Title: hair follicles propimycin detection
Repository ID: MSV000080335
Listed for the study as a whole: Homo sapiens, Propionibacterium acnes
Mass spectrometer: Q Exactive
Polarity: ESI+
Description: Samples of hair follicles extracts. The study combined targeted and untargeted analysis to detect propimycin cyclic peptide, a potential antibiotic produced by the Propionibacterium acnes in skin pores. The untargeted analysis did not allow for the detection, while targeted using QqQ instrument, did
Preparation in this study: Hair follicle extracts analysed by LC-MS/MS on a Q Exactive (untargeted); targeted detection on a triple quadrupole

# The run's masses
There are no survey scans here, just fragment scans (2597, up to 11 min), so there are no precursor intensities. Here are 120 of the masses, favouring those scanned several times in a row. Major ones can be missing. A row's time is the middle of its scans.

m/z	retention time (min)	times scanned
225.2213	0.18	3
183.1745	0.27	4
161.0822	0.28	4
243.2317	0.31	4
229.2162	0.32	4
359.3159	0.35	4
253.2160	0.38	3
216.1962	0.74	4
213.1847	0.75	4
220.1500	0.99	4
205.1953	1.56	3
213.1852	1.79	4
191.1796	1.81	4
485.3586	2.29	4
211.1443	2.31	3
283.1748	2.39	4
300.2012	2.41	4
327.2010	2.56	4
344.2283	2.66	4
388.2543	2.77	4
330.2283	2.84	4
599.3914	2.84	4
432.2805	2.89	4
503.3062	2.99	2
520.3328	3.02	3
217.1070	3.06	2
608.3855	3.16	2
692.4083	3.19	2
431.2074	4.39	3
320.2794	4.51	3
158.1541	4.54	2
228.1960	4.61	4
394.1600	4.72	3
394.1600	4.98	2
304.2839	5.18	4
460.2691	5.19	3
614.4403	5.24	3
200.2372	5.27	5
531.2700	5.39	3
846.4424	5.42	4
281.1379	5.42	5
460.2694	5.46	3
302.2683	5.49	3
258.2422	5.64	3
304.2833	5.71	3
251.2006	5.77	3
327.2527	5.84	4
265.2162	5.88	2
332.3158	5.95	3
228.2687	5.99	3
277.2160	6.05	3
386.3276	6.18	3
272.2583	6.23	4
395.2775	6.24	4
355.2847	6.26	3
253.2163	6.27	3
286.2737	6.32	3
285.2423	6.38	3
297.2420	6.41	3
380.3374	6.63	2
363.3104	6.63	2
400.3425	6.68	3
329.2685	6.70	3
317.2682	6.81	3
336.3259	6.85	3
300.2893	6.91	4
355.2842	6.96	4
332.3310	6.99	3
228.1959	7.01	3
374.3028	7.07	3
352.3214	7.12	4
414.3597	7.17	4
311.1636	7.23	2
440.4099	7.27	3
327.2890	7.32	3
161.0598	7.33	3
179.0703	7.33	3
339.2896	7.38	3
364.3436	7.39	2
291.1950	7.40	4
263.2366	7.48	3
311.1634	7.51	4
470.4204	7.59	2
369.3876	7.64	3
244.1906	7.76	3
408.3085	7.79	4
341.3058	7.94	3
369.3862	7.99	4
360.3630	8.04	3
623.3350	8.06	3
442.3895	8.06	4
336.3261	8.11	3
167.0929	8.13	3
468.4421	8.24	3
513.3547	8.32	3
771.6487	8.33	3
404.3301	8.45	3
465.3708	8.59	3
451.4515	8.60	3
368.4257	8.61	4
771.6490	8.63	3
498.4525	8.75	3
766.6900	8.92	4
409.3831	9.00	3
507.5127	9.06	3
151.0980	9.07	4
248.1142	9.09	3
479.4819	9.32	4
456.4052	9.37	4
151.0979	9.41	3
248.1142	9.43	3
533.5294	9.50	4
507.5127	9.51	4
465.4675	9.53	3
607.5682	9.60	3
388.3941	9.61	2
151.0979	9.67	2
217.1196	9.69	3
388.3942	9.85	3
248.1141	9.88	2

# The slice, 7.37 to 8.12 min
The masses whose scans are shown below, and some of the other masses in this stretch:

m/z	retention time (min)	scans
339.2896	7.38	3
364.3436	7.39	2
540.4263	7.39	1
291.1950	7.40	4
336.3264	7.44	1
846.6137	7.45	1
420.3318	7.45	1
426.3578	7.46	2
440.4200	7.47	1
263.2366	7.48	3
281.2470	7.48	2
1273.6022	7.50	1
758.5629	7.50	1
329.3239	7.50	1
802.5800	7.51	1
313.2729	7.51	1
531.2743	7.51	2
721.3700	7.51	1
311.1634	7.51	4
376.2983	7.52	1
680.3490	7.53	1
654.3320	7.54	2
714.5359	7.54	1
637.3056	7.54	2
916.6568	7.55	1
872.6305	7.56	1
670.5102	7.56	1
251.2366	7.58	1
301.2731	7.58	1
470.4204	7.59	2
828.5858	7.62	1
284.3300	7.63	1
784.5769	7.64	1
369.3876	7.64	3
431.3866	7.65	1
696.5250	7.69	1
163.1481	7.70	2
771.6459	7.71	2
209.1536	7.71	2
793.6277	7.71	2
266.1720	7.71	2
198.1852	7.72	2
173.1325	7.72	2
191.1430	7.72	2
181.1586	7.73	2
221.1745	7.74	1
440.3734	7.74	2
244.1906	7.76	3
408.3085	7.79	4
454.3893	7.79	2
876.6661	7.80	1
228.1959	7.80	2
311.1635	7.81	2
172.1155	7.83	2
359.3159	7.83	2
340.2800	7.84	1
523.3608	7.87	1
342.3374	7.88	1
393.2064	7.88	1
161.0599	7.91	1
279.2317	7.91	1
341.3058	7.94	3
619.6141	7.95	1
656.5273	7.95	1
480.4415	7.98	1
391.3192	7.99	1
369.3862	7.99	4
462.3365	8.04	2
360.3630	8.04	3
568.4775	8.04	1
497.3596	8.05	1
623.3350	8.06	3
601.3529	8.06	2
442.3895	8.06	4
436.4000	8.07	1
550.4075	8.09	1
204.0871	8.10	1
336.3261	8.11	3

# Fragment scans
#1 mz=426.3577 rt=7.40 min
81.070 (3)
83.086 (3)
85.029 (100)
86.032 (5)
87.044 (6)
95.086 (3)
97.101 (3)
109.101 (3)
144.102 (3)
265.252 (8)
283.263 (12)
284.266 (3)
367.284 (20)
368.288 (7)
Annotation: [M+H]+ of CAR 18:1, C25H47NO4 (rule-based lipid annotation). Double-bond position and branching are not determined.
Annotated peaks: 367.284 = C22H39O4+ loss of C3H9N | 283.263 = C18H35O2+ | 265.252 = C18H33O+ | 87.044 = C4H7O2+ | 85.029 = C4H5O2+

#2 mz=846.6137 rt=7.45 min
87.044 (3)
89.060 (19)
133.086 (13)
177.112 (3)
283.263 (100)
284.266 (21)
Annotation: Likely CCCCCCCCCCCCCCCC(=O)OCCOCCOCCOCCOCCOCCOCCOCCOCCOCCOCCOCCOCCO or a close isomer (C42H84O15, [M+NH4]+). Confidence 0.74.
Annotated peaks: 283.263 = C18H35O2+ | 133.086 = C6H13O3+ | 89.060 = C4H9O2+

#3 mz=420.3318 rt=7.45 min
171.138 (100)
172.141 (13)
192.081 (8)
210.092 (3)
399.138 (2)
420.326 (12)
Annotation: Ion formula probably C22H46NO6+. Confidence 0.66.
Annotated peaks: 171.138 = C10H19O2+

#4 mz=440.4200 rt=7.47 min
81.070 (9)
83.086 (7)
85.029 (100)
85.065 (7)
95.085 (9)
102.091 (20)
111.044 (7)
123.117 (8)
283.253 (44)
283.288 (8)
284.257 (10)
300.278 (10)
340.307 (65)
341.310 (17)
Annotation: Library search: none. No confident formula. By mass alone: 95.085 C7H11+, 85.029 C4H5O2+, 83.086 C6H11+, 81.070 C6H9+.

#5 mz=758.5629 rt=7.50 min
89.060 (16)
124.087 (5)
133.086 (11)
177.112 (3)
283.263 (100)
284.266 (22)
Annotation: Likely CCCCCCCCCCCCCCCC(=O)OCCOCCOCCOCCOCCOCCOCCOCCOCCOCCOCCO or a close isomer (C38H76O13, [M+NH4]+). Confidence 0.72.
Annotated peaks: 283.263 = C18H35O2+ | 133.086 = C6H13O3+ | 89.060 = C4H9O2+

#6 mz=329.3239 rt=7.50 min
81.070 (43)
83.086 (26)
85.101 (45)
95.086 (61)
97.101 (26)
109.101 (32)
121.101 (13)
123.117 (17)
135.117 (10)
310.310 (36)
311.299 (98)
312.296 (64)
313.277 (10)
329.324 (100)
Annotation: Ion formula probably C20H42NO2+. The selected precursor is its M+1 isotope peak. Confidence 0.59.

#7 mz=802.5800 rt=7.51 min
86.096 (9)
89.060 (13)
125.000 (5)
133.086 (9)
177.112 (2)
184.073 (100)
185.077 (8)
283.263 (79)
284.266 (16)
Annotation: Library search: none. No confident formula. By mass alone: 89.060 C4H9O2+, 86.096 C5H12N+.

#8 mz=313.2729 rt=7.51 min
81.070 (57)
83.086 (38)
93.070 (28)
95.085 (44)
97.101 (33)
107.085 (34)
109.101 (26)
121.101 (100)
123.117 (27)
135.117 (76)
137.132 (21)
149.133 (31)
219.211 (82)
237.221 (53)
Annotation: Composition C19H37O3+; not identified further. Confidence 1.00.
Annotated peaks: 237.221 = C16H29O+ loss of C3H8O2 | 219.211 = C16H27+ | 149.133 = C11H17+ | 137.132 = C10H17+ | 109.101 = C8H13+ | 107.085 = C8H11+ | 97.101 = C7H13+ | 95.085 = C7H11+ | 93.070 = C7H9+ | 83.086 = C6H11+ | 81.070 = C6H9+

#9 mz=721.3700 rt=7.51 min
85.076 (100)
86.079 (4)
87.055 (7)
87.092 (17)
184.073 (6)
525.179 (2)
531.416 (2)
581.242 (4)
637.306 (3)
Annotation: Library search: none. No confident formula. By mass alone: 87.092 C4H11N2+, 87.055 C3H7N2O+, 85.076 C4H9N2+.

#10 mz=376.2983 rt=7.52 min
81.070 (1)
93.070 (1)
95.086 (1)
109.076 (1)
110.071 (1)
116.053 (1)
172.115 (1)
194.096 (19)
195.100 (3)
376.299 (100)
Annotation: Ion formula probably C27H38N+. Confidence 0.64.
Annotated peaks: 376.299 = C27H38N+ (precursor) | 194.096 = C14H12N+ | 95.086 = C7H11+ | 81.070 = C6H9+

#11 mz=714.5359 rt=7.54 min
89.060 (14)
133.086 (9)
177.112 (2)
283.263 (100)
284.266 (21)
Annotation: Likely CCCCCCCCCCCCCCCC(=O)OCCOCCOCCOCCOCCOCCOCCOCCOCCOCCO or a close isomer (C36H72O12, [M+NH4]+). Confidence 0.74. Class: Fatty Acyls.
Annotated peaks: 283.263 = C18H35O2+ | 133.086 = C6H13O3+ | 89.060 = C4H9O2+

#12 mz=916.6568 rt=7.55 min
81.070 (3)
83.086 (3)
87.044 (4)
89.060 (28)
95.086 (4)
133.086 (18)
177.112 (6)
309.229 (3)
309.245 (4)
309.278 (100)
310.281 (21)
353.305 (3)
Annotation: Likely CCCCCCCCC=CCCCCCCCC(=O)OCCOCCOCCOCCOCCOCCOCCOCCOCCOCCOCCOCCOCCOCCO or a close isomer (C46H90O16, [M+NH4]+). Confidence 0.74.
Annotated peaks: 309.278 = C20H37O2+ | 177.112 = C8H17O4+ | 133.086 = C6H13O3+ | 89.060 = C4H9O2+ | 87.044 = C4H7O2+

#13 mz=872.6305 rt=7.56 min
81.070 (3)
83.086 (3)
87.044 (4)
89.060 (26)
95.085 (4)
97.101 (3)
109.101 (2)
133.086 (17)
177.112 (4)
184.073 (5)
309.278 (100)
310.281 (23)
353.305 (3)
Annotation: Likely formula C44H86O15 ([M+NH4]+, ion C44H90NO15+). Confidence 0.91.
Annotated peaks: 309.278 = C20H37O2+ | 177.112 = C8H17O4+ | 133.086 = C6H13O3+ | 89.060 = C4H9O2+
Chance of each structure for C44H86O15 [M+NH4]+: CCCCCCCCC=CCCCCCCCC(=O)OCCOCCOCCOCCOCCOCCOCCOCCOCCOCCOCCOCCOCCO (in silico) (20%) | not listed (80%)

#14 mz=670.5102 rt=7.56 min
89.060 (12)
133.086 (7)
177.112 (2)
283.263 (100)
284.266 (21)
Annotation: Likely CCCCCCCCCCCCCCCC(=O)OCCOCCOCCOCCOCCOCCOCCOCCOCCO or a close isomer (C34H68O11, [M+NH4]+). Confidence 0.71. Class: Fatty Acyls.
Annotated peaks: 283.263 = C18H35O2+ | 133.086 = C6H13O3+ | 89.060 = C4H9O2+

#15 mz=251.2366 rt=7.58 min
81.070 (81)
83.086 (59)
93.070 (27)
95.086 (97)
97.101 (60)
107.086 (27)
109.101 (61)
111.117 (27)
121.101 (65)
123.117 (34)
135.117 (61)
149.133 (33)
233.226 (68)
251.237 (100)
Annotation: Composition C17H31O+; not identified further. Confidence 1.00.
Annotated peaks: 251.237 = C17H31O+ (precursor) | 233.226 = C17H29+ loss of H2O | 149.133 = C11H17+ | 111.117 = C8H15+ | 109.101 = C8H13+ | 107.086 = C8H11+ | 97.101 = C7H13+ | 95.086 = C7H11+ | 93.070 = C7H9+ | 83.086 = C6H11+ | 81.070 = C6H9+

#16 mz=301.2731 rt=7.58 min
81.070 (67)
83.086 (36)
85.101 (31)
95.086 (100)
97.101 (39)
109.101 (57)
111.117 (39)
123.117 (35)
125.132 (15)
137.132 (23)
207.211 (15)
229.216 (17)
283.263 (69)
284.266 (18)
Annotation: Tentatively the lipid FA 15:0 ester of propylene glycol (C18H36O3, [M+H]+). Confidence 0.62.
Annotated peaks: 283.263 = C18H35O2+ loss of H2O | 229.216 = C14H29O2+ loss of C4H8O | 207.211 = C15H27+ | 137.132 = C10H17+ | 125.132 = C9H17+ | 111.117 = C8H15+ | 109.101 = C8H13+ | 97.101 = C7H13+ | 95.086 = C7H11+ | 85.101 = C6H13+ | 83.086 = C6H11+ | 81.070 = C6H9+

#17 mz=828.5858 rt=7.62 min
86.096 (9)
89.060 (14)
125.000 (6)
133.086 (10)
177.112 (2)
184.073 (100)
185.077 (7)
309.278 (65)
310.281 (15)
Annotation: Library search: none. No confident formula. By mass alone: 89.060 C4H9O2+, 86.096 C5H12N+.

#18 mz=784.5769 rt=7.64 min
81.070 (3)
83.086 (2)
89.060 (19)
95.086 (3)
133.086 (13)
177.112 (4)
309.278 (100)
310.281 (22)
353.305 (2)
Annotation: Likely formula C40H78O13 ([M+NH4]+, ion C40H82NO13+). Confidence 0.98.
Annotated peaks: 309.278 = C20H37O2+ | 133.086 = C6H13O3+ | 89.060 = C4H9O2+
Chance of each structure for C40H78O13 [M+NH4]+: CCCCCCCCC=CCCCCCCCC(=O)OCCOCCOCCOCCOCCOCCOCCOCCOCCOCCOCCO (in silico) (20%) | not listed (80%)

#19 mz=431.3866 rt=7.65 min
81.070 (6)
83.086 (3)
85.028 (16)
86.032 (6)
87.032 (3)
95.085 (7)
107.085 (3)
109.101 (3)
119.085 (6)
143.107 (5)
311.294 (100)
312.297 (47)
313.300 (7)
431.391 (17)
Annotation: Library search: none. No confident formula. By mass alone: 119.085 C9H11+, 95.085 C7H11+, 85.028 C4H5O2+, 81.070 C6H9+.

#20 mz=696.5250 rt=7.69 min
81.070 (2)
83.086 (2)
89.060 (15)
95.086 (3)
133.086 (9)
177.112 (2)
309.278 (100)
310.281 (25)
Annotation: Tentatively CCCCCCCCC=CCCCCCCCC(=O)OCCOCCOCCOCCOCCOCCOCCOCCOCCO or a related isomer (C36H70O11, [M+NH4]+). Confidence 0.65.
Annotated peaks: 309.278 = C20H37O2+ | 133.086 = C6H13O3+ | 89.060 = C4H9O2+

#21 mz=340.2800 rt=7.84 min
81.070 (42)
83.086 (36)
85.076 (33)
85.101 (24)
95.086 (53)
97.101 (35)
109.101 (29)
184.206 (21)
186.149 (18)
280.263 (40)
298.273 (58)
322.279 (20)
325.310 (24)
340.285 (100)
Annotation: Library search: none. No confident formula. By mass alone: 109.101 C8H13+, 97.101 C7H13+, 95.086 C7H11+, 85.101 C6H13+, 85.076 C4H9N2+, 83.086 C6H11+, 81.070 C6H9+.

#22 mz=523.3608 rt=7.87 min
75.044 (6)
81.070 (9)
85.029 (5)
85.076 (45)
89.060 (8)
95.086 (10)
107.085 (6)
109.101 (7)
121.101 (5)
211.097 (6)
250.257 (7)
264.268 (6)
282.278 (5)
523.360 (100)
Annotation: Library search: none. No confident formula. By mass alone: 109.101 C8H13+, 107.085 C8H11+, 95.086 C7H11+, 89.060 C4H9O2+, 85.076 C4H9N2+, 85.029 C4H5O2+, 81.070 C6H9+, 75.044 C3H7O2+.

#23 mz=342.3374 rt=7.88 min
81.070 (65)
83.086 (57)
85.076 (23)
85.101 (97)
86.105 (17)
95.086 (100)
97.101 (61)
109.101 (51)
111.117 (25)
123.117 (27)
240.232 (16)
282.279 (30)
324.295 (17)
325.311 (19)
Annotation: Tentatively NAE 19:0, CCCCCCCCCCCCCCCCCCC(=O)NCCO or a related isomer (C21H43NO2, [M+H]+). A better scan would help confirm this. Confidence 0.50.
Annotated peaks: 325.311 = C21H41O2+ loss of NH3 | 282.279 = C18H36NO+ loss of C3H8O | 240.232 = C15H30NO+ | 111.117 = C8H15+ | 109.101 = C8H13+ | 97.101 = C7H13+ | 95.086 = C7H11+ | 85.101 = C6H13+ | 83.086 = C6H11+ | 81.070 = C6H9+
Chance of each structure for C21H43NO2 [M+H]+: NAE 19:0, CCCCCCCCCCCCCCCCCCC(=O)NCCO (31%) | not listed (69%)

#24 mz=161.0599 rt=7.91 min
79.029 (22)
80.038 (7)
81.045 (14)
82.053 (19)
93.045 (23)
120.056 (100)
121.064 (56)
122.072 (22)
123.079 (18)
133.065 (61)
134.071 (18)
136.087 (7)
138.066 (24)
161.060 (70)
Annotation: Composition C10H9O2+; not identified further.

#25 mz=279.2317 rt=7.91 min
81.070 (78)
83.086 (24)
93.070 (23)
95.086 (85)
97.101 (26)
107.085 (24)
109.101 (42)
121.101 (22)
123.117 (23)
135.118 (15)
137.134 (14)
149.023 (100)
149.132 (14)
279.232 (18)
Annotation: Composition C18H31O2+; not identified further. Confidence 1.00.
Annotated peaks: 279.232 = C18H31O2+ (precursor) | 149.132 = C11H17+ | 109.101 = C8H13+ | 107.085 = C8H11+ | 97.101 = C7H13+ | 95.086 = C7H11+ | 93.070 = C7H9+ | 83.086 = C6H11+ | 81.070 = C6H9+

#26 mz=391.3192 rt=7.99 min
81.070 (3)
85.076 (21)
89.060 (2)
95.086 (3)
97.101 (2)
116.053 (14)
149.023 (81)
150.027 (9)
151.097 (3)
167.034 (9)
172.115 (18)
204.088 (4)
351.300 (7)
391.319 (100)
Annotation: Composition C23H44NaO3+; not identified further. This ion alone may not settle the call.

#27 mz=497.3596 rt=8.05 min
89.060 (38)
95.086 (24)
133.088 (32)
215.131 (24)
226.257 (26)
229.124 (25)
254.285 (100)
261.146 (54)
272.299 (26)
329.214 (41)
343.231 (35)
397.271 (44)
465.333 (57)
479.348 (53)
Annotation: Ion formula probably C30H50NaO4+.

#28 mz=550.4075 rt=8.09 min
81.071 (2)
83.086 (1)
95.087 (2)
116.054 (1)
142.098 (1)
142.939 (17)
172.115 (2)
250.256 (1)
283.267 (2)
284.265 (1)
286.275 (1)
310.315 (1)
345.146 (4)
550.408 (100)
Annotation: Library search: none. No confident formula. By mass alone: 83.086 C6H11+, 81.071 C6H9+.

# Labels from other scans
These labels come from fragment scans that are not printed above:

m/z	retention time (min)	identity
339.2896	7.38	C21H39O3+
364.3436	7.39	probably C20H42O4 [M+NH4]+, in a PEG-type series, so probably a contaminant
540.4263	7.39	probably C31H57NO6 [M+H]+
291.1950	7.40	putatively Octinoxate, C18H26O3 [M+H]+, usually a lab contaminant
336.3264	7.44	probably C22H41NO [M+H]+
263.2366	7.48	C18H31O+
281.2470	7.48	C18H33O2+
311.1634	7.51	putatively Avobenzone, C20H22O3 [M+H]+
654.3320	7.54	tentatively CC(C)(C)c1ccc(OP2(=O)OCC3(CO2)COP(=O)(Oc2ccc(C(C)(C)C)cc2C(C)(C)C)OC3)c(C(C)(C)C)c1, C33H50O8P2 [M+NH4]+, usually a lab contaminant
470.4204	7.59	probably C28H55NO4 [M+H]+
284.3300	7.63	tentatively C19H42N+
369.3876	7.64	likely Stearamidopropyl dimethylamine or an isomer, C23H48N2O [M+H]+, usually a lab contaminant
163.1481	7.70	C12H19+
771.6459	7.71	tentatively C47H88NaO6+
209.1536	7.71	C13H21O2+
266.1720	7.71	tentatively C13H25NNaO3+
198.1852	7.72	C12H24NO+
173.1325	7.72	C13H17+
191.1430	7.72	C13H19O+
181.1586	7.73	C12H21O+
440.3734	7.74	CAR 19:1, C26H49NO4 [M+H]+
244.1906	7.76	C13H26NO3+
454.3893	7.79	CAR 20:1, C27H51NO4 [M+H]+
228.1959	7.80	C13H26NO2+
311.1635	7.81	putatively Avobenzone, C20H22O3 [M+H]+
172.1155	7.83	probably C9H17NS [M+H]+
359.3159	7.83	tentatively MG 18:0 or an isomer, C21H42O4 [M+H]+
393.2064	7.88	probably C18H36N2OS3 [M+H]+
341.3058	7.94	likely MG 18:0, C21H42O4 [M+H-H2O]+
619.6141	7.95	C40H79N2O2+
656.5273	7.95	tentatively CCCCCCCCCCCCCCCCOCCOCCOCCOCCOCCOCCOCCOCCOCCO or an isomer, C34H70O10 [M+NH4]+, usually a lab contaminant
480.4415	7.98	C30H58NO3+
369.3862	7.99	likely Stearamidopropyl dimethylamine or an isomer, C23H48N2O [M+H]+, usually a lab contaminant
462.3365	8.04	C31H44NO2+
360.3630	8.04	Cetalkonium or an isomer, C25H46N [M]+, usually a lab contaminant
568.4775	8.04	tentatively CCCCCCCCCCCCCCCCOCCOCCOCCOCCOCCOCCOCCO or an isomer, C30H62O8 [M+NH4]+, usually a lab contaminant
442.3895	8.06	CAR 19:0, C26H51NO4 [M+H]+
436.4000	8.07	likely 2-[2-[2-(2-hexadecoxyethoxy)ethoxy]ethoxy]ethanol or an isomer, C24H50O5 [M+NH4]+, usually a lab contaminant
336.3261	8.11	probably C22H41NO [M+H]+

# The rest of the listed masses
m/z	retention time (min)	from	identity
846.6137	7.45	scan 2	likely CCCCCCCCCCCCCCCC(=O)OCCOCCOCCOCCOCCOCCOCCOCCOCCOCCOCCOCCOCCO or an isomer, C42H84O15 [M+NH4]+, usually a lab contaminant
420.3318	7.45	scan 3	tentatively C22H46NO6+
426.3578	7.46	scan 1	CAR 18:1, C25H47NO4 [M+H]+
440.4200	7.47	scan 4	not assigned
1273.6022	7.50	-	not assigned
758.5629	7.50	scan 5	likely CCCCCCCCCCCCCCCC(=O)OCCOCCOCCOCCOCCOCCOCCOCCOCCOCCOCCO or an isomer, C38H76O13 [M+NH4]+, usually a lab contaminant
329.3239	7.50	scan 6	perhaps an isotope peak of C20H42NO2+
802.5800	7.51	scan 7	not assigned
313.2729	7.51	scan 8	C19H37O3+
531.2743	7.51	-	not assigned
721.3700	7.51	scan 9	not assigned
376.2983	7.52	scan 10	tentatively C27H38N+
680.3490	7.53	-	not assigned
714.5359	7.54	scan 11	likely CCCCCCCCCCCCCCCC(=O)OCCOCCOCCOCCOCCOCCOCCOCCOCCOCCO or an isomer, C36H72O12 [M+NH4]+, usually a lab contaminant
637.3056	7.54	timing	probably [M+H]+ of the molecule that gives 654.3320 (C33H50O8P2), usually a lab contaminant
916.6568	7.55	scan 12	likely CCCCCCCCC=CCCCCCCCC(=O)OCCOCCOCCOCCOCCOCCOCCOCCOCCOCCOCCOCCOCCOCCO or an isomer, C46H90O16 [M+NH4]+, usually a lab contaminant
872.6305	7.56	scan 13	probably C44H86O15 [M+NH4]+
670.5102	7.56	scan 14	likely CCCCCCCCCCCCCCCC(=O)OCCOCCOCCOCCOCCOCCOCCOCCOCCO or an isomer, C34H68O11 [M+NH4]+, usually a lab contaminant
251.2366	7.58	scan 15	C17H31O+
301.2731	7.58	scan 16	tentatively FA 15:0 ester of propylene glycol, C18H36O3 [M+H]+
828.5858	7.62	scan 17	not assigned
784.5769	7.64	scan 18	probably C40H78O13 [M+NH4]+
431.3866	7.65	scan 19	not assigned
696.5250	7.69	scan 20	tentatively CCCCCCCCC=CCCCCCCCC(=O)OCCOCCOCCOCCOCCOCCOCCOCCOCCO or an isomer, C36H70O11 [M+NH4]+, usually a lab contaminant
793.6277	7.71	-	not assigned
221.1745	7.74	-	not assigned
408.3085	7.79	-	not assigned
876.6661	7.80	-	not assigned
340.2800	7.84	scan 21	not assigned
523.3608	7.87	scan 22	not assigned
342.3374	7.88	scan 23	tentatively NAE 19:0 or an isomer, C21H43NO2 [M+H]+
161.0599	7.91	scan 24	probably C10H9O2+
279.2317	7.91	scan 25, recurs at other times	C18H31O2+ (perhaps background, or a peak's tail)
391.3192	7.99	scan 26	probably C23H44NaO3+
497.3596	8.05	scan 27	tentatively C30H50NaO4+
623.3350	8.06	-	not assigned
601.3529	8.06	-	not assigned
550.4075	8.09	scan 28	not assigned
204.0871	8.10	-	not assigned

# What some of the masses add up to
- At 7.54 min, 2 masses probably come from one molecule, tentatively CC(C)(C)c1ccc(OP2(=O)OCC3(CO2)COP(=O)(Oc2ccc(C(C)(C)C)cc2C(C)(C)C)OC3)c(C(C)(C)C)c1 (C33H50O8P2), usually a lab contaminant: 654.3320 [M+NH4]+ and 637.3056 [M+H]+.